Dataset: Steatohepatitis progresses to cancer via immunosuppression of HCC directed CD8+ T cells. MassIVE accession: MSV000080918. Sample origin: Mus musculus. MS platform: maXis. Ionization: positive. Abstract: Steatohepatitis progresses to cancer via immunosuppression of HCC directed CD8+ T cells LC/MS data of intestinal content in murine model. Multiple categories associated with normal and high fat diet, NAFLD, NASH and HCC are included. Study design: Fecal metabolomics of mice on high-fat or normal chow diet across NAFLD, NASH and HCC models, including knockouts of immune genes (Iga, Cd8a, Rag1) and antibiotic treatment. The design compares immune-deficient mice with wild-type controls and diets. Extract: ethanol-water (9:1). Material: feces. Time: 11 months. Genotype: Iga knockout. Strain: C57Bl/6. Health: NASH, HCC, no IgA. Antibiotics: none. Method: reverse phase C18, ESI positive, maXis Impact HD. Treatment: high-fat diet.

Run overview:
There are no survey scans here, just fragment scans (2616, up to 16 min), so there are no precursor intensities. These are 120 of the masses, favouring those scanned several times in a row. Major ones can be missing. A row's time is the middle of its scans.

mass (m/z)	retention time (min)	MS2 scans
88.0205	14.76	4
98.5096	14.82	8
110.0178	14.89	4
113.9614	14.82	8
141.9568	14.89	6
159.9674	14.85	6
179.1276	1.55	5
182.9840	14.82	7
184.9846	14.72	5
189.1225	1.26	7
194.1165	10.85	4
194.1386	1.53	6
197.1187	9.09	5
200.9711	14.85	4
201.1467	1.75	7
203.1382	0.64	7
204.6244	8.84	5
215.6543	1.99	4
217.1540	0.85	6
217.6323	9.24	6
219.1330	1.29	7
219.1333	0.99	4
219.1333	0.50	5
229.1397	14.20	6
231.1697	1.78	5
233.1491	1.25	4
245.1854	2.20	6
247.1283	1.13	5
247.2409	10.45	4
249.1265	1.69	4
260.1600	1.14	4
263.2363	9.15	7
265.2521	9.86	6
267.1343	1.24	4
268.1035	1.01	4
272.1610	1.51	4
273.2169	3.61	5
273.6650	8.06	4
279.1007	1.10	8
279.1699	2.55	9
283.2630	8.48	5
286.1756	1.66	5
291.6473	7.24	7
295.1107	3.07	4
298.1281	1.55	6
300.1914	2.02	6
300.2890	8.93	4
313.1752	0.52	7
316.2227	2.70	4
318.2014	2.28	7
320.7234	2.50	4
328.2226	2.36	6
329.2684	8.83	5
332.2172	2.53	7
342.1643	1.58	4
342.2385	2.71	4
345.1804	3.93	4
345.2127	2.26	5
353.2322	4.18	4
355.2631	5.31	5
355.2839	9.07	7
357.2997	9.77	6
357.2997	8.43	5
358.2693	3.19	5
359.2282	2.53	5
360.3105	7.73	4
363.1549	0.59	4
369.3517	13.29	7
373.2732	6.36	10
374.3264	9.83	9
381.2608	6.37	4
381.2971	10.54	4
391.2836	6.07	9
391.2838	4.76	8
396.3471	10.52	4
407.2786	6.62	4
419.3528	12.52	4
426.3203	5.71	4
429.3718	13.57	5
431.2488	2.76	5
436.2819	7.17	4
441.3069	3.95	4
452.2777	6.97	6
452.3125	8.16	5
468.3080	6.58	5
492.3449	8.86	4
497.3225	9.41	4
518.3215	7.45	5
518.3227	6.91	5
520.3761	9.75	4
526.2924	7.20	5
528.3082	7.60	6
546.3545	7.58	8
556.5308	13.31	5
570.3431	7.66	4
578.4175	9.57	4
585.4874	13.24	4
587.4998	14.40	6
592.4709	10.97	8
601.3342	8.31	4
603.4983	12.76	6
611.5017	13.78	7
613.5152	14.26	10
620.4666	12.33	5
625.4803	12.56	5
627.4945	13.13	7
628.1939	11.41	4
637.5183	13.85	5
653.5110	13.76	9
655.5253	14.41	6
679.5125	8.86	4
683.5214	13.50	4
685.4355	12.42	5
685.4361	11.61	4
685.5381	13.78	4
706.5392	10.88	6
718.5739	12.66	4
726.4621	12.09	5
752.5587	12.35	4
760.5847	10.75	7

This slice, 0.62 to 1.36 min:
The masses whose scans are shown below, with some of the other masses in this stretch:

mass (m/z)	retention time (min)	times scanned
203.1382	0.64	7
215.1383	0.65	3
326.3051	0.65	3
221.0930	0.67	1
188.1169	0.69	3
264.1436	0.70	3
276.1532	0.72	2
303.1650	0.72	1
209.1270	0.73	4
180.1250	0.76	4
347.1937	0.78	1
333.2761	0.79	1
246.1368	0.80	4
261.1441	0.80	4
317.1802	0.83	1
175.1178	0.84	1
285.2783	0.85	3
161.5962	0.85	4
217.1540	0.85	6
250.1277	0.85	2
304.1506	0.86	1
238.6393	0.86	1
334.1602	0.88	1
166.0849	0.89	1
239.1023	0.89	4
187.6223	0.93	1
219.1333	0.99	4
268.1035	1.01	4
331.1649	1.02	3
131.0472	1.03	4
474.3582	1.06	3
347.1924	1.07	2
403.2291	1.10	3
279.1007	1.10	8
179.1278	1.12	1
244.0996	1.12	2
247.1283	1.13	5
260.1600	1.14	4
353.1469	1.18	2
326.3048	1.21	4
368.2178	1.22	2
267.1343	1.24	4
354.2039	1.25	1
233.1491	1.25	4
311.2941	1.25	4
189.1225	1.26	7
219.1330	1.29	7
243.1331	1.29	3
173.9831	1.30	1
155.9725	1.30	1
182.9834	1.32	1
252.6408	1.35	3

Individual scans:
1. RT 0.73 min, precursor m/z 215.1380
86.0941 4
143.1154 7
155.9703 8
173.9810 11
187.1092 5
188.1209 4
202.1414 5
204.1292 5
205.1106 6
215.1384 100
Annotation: Ion formula probably C10H19N2O3+. A better scan would help confirm this.

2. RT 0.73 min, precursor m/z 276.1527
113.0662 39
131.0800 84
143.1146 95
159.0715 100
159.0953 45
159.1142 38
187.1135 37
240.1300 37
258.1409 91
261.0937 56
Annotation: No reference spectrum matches. No formula scored well. Losses from the precursor: H2O to 258.1409, 2 H2O to 240.1300. Small ions: 131.0800 C5H11N2O2+.

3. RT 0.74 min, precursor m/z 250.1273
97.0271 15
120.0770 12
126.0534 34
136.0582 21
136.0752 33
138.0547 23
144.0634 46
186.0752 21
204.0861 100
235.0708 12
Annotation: C10H20NO6+; most likely C10H19NO6 as [M+H]+. No structure assigned. A better scan would help confirm this. Confidence 0.71.
Possible structures for C10H19NO6 [M+H]+ (probability):
CCOC1OC(CO)C(O)C(O)C1NC(C)=O: 0.31
COC1OC(CO)C(O)C(OC)C1NC(C)=O: 0.15
none of these: 0.54
Peak assignments:
204.0861 C8H14NO5+ (loss of C2H6O)
186.0752 C8H12NO4+
138.0547 C7H8NO2+
136.0752 C8H10NO+
126.0534 C6H8NO2+
97.0271 C5H5O2+

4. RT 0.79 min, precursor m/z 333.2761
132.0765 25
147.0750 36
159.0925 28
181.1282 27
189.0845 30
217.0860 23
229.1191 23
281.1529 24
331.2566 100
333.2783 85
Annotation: Ion formula probably C22H37O2+. A better scan would help confirm this. Much of the strong signal is not assigned to this ion.

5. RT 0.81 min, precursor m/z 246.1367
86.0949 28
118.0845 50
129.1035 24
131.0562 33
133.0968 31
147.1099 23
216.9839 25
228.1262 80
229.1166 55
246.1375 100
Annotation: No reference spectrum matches. No formula scored well.

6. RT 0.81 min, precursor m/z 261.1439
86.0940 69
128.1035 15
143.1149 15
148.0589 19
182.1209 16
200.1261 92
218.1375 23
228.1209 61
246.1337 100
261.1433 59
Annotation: The ion is C11H21N2O5+. A better scan would help confirm this.

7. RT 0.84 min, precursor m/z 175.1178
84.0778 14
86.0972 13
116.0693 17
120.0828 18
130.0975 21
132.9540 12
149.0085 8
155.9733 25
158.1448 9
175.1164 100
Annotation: Ion formula probably C6H15N4O2+. A better scan would help confirm this.

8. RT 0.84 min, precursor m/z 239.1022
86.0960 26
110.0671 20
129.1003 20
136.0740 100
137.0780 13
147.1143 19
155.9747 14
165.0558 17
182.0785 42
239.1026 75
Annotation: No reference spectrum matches. No formula scored well. Small ions: 86.0960 C5H12N+. Commonly read as 86.0960 (leucine or isoleucine immonium), though other structures fit.

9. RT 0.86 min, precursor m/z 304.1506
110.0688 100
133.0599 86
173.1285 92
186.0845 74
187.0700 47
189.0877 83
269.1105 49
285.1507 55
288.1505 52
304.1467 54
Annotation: Ion formula probably C12H22N3O6+. A better scan would help confirm this.

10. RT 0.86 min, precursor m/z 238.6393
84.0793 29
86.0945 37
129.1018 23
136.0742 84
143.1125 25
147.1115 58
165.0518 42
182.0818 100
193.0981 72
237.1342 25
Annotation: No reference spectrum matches. No formula scored well.

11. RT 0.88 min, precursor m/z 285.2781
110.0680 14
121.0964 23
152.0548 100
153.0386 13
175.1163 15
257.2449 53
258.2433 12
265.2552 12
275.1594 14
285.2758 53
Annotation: Ion formula probably C18H37O2+. Much of the strong signal is not assigned to this ion.

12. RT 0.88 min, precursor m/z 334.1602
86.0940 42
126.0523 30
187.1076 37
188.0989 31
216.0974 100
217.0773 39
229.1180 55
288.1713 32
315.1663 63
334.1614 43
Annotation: Ion formula probably C13H24N3O7+. A better scan would help confirm this.

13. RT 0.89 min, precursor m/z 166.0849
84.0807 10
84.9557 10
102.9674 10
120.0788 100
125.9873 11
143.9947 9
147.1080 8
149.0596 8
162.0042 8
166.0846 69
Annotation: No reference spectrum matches. No formula scored well. Losses from the precursor: CH2O2 to 120.0788. Small ions: 84.0807 C5H10N+.

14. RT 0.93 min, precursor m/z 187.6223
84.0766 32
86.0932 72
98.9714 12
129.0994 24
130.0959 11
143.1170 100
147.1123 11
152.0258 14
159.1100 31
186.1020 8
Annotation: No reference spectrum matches. No formula scored well.

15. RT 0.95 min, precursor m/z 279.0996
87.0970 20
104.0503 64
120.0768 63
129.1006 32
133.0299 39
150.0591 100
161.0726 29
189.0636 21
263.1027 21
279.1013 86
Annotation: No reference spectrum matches. No formula scored well.

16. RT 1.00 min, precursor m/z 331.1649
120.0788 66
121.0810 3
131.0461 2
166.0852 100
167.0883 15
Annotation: The ion is C18H23N2O4+. A better scan would help confirm this. Confidence 0.97.
Peak assignments:
166.0852 C9H12NO2+

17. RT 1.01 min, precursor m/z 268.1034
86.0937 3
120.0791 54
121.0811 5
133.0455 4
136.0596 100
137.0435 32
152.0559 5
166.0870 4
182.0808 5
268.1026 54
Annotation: [M+H]+ of C10H13N5O4, probably Adenosine, Nc1ncnc2c1ncn2C1OC(CO)C(O)C1O. Confidence 0.81. Likely class: Purine nucleosides.
Possible structures for C10H13N5O4 [M+H]+ (probability):
Adenosine, Nc1ncnc2c1ncn2C1OC(CO)C(O)C1O: 0.81
none of these: 0.19
Peak assignments:
268.1026 C10H14N5O4+ precursor
152.0559 C5H6N5O+
136.0596 C4H10NO4+
120.0791 C8H10N+

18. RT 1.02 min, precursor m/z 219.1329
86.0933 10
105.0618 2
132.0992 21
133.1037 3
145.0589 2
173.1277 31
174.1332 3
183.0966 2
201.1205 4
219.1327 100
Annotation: The ion is C9H19N2O4+. A better scan would help confirm this.

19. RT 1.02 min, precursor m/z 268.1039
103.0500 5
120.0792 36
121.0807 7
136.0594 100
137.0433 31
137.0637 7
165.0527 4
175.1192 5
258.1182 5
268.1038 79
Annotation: [M+H]+ of C10H13N5O4; best candidate, uncertain: Adenosine, Nc1ncnc2c1ncn2C1OC(CO)C(O)C1O. Confidence 0.56.
Possible structures for C10H13N5O4 [M+H]+ (probability):
Adenosine, Nc1ncnc2c1ncn2C1OC(CO)C(O)C1O: 0.56
none of these: 0.44
Peak assignments:
268.1038 C10H14N5O4+ precursor
136.0594 C4H10NO4+
120.0792 C8H10N+
103.0500 C3H7N2O2+

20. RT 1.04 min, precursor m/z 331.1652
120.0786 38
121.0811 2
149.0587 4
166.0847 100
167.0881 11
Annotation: The ion is C18H23N2O4+. A better scan would help confirm this. Confidence 0.93.
Peak assignments:
166.0847 C9H12NO2+
149.0587 C9H9O2+

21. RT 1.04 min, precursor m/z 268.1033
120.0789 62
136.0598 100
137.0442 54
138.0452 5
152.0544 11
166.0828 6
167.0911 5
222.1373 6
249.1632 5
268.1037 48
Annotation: C10H14N5O4+; most likely C10H13N5O4 as [M+H]+. No structure assigned. A better scan would help confirm this. Confidence 0.85.
Possible structures for C10H13N5O4 [M+H]+ (probability):
Adenosine, Nc1ncnc2c1ncn2C1OC(CO)C(O)C1O: 0.15
Nc1nc(=O)c2ncn(C3OC(CO)CC3O)c2[nH]1: 0.05
none of these: 0.80
Peak assignments:
268.1037 C10H14N5O4+ precursor
167.0911 C7H11N4O+
137.0442 C5H5N4O+
136.0598 C4H10NO4+

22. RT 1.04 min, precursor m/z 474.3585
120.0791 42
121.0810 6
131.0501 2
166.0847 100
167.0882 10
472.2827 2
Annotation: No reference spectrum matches. Formula candidates: C26H52NO4S+, score 0.15. Small ions: 120.0791 C8H10N+. Commonly read as 120.0791 (phenylalanine immonium), though other structures fit.

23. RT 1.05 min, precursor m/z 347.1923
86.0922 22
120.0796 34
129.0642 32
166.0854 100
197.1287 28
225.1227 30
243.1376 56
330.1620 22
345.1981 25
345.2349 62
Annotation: Ion formula probably C14H27N4O6+. A better scan would help confirm this.

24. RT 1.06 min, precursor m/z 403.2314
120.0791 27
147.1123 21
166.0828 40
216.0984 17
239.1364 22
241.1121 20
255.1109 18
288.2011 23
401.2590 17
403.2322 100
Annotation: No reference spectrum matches. No formula scored well.

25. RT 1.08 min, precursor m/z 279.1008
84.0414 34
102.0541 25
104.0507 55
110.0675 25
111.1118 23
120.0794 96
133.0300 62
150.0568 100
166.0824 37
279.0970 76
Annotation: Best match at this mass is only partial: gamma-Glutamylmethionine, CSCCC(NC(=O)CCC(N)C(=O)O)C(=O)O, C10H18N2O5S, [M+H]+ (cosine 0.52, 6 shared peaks). No formula scored well. Losses from the precursor: C5H7NO3 to 150.0568. Small ions: 120.0794 C8H10N+, 102.0541 C4H8NO2+. Commonly read as 120.0794 (phenylalanine immonium), though other structures fit.

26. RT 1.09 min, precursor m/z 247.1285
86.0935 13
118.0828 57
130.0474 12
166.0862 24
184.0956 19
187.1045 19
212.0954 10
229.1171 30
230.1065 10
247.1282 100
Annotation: The ion is C10H19N2O5+. A better scan would help confirm this.

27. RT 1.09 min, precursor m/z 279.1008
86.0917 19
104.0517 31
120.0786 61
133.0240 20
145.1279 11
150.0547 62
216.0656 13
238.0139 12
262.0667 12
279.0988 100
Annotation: Tentatively gamma-Glutamylmethionine, CSCCC(NC(=O)CCC(N)C(=O)O)C(=O)O or a related isomer (C10H18N2O5S, [M+H]+).

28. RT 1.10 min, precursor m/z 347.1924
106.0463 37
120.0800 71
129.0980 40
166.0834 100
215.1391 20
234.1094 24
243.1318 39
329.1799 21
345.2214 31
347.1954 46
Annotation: Ion formula probably C14H27N4O6+. A better scan would help confirm this.

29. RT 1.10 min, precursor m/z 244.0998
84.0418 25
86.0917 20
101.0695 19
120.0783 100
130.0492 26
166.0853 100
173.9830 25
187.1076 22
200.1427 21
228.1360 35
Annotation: Ion formula probably C11H18NO3S+. Much of the strong signal is not assigned to this ion.

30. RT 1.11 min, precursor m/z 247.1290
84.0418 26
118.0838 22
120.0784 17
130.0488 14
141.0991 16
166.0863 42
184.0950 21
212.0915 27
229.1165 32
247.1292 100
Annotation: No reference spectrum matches. No formula scored well. Losses from the precursor: H2O to 229.1165, H2O + NH3 to 212.0915. Small ions: 130.0488 C5H8NO3+.

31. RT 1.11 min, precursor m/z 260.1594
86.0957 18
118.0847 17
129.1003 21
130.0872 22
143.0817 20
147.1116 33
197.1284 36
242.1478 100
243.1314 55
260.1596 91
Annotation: Ion formula probably C11H22N3O4+.

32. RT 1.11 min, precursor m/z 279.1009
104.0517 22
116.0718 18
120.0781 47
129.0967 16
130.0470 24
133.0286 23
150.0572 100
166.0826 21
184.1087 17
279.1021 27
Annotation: The ion is C10H19N2O5S+. A better scan would help confirm this.

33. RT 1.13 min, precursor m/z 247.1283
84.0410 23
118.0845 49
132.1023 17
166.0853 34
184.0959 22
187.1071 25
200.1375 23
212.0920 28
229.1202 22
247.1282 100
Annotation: C10H19N2O5+; most likely C10H18N2O5 as [M+H]+. No structure assigned. Confidence 0.91. Likely class: Carboxylic acids and derivatives. A better scan would help confirm this.
Possible structures for C10H18N2O5 [M+H]+ (probability):
gamma-glutamylvaline, CC(C)C(NC(=O)CCC(N)C(=O)O)C(=O)O: 0.18
2-amino-5-[[(1S)-1-carboxybutyl]amino]-5-oxopentanoic acid, CCCC(NC(=O)CCC(N)C(=O)O)C(=O)O: 0.09
none of these: 0.73
Peak assignments:
247.1282 C10H19N2O5+ precursor
187.1071 C8H15N2O3+ (loss of C2H4O2)
184.0959 C9H14NO3+ (loss of CH5NO2)
166.0853 C9H12NO2+
118.0845 C5H12NO2+

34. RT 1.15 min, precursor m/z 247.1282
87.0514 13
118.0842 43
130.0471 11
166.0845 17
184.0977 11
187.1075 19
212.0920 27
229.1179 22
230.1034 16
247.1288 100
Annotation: The ion is C10H19N2O5+. A better scan would help confirm this.

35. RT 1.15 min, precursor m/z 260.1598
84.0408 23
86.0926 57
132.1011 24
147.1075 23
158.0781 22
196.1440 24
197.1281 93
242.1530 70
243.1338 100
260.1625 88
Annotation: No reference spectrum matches. No formula scored well. Losses from the precursor: CH2O2 + H2O to 196.1440. Small ions: 132.1011 C6H14NO2+.

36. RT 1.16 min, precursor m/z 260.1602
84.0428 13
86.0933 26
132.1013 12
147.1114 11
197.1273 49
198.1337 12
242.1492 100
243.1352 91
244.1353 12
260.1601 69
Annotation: C11H22N3O4+; most likely C11H21N3O4 as [M+H]+. No structure assigned. A better scan would help confirm this. Confidence 0.76.
Possible structures (probability):
Pyroglutamylleucine, CC(C)CC(NC(=O)C1CCC(=O)N1)C(=O)O as [M+NH4]+: 0.16
CC(C)CC(NC(=O)CCC(N)C(N)=O)C(=O)O as [M+H]+ (in silico): 0.09
Gln-Leu, CC(C)CC(NC(=O)C(N)CCC(N)=O)C(=O)O as [M+H]+: 0.05
none of these: 0.70
Peak assignments:
260.1601 C11H22N3O4+ precursor
242.1492 C11H20N3O3+ (loss of H2O)
197.1273 C10H17N2O2+ (loss of CH5NO2)
147.1114 C6H15N2O2+
132.1013 C6H14NO2+
84.0428 C4H6NO+

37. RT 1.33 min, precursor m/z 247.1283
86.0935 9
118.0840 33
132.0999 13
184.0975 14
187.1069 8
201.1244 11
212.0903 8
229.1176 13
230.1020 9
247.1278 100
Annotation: Ion formula probably C10H19N2O5+. A better scan would help confirm this.

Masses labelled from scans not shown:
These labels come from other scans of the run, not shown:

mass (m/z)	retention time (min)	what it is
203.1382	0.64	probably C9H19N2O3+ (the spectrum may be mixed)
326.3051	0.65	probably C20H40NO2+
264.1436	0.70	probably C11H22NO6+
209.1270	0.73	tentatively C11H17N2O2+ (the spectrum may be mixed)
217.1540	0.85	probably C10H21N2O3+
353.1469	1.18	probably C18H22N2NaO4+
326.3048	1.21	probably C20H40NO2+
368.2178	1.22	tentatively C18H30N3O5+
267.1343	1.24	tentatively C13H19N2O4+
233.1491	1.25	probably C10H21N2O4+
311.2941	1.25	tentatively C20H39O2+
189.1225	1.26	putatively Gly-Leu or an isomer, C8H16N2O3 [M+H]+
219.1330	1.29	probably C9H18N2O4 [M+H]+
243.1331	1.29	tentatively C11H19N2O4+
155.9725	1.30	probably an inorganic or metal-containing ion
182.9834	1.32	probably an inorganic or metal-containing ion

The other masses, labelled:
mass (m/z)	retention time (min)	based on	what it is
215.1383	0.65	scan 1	tentatively C10H19N2O3+
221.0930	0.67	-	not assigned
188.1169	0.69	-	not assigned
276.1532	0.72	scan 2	not assigned
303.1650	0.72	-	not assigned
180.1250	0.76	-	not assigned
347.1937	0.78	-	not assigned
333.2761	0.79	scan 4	tentatively C22H37O2+ (the spectrum may be mixed)
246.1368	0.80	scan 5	not assigned
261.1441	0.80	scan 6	probably C11H21N2O5+
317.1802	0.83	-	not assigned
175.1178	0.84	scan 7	tentatively C6H15N4O2+
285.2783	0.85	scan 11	tentatively C18H37O2+ (the spectrum may be mixed)
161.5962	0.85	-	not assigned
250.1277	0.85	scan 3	probably C10H19NO6 [M+H]+
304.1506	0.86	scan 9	tentatively C12H22N3O6+
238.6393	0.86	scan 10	not assigned
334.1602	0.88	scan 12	tentatively C13H24N3O7+
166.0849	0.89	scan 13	not assigned
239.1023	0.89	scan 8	not assigned
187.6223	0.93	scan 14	not assigned
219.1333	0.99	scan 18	probably C9H19N2O4+
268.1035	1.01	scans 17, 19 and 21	likely Adenosine, C10H13N5O4 [M+H]+
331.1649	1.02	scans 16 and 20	probably C18H23N2O4+
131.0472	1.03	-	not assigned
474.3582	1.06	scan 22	not assigned
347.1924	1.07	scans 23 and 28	tentatively C14H27N4O6+
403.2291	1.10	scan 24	not assigned
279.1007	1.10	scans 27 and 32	tentatively gamma-Glutamylmethionine or an isomer, C10H18N2O5S [M+H]+
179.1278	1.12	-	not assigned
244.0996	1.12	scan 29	tentatively C11H18NO3S+ (the spectrum may be mixed)
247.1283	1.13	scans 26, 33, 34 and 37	probably C10H18N2O5 [M+H]+
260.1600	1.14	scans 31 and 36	probably C11H21N3O4 [M+H]+
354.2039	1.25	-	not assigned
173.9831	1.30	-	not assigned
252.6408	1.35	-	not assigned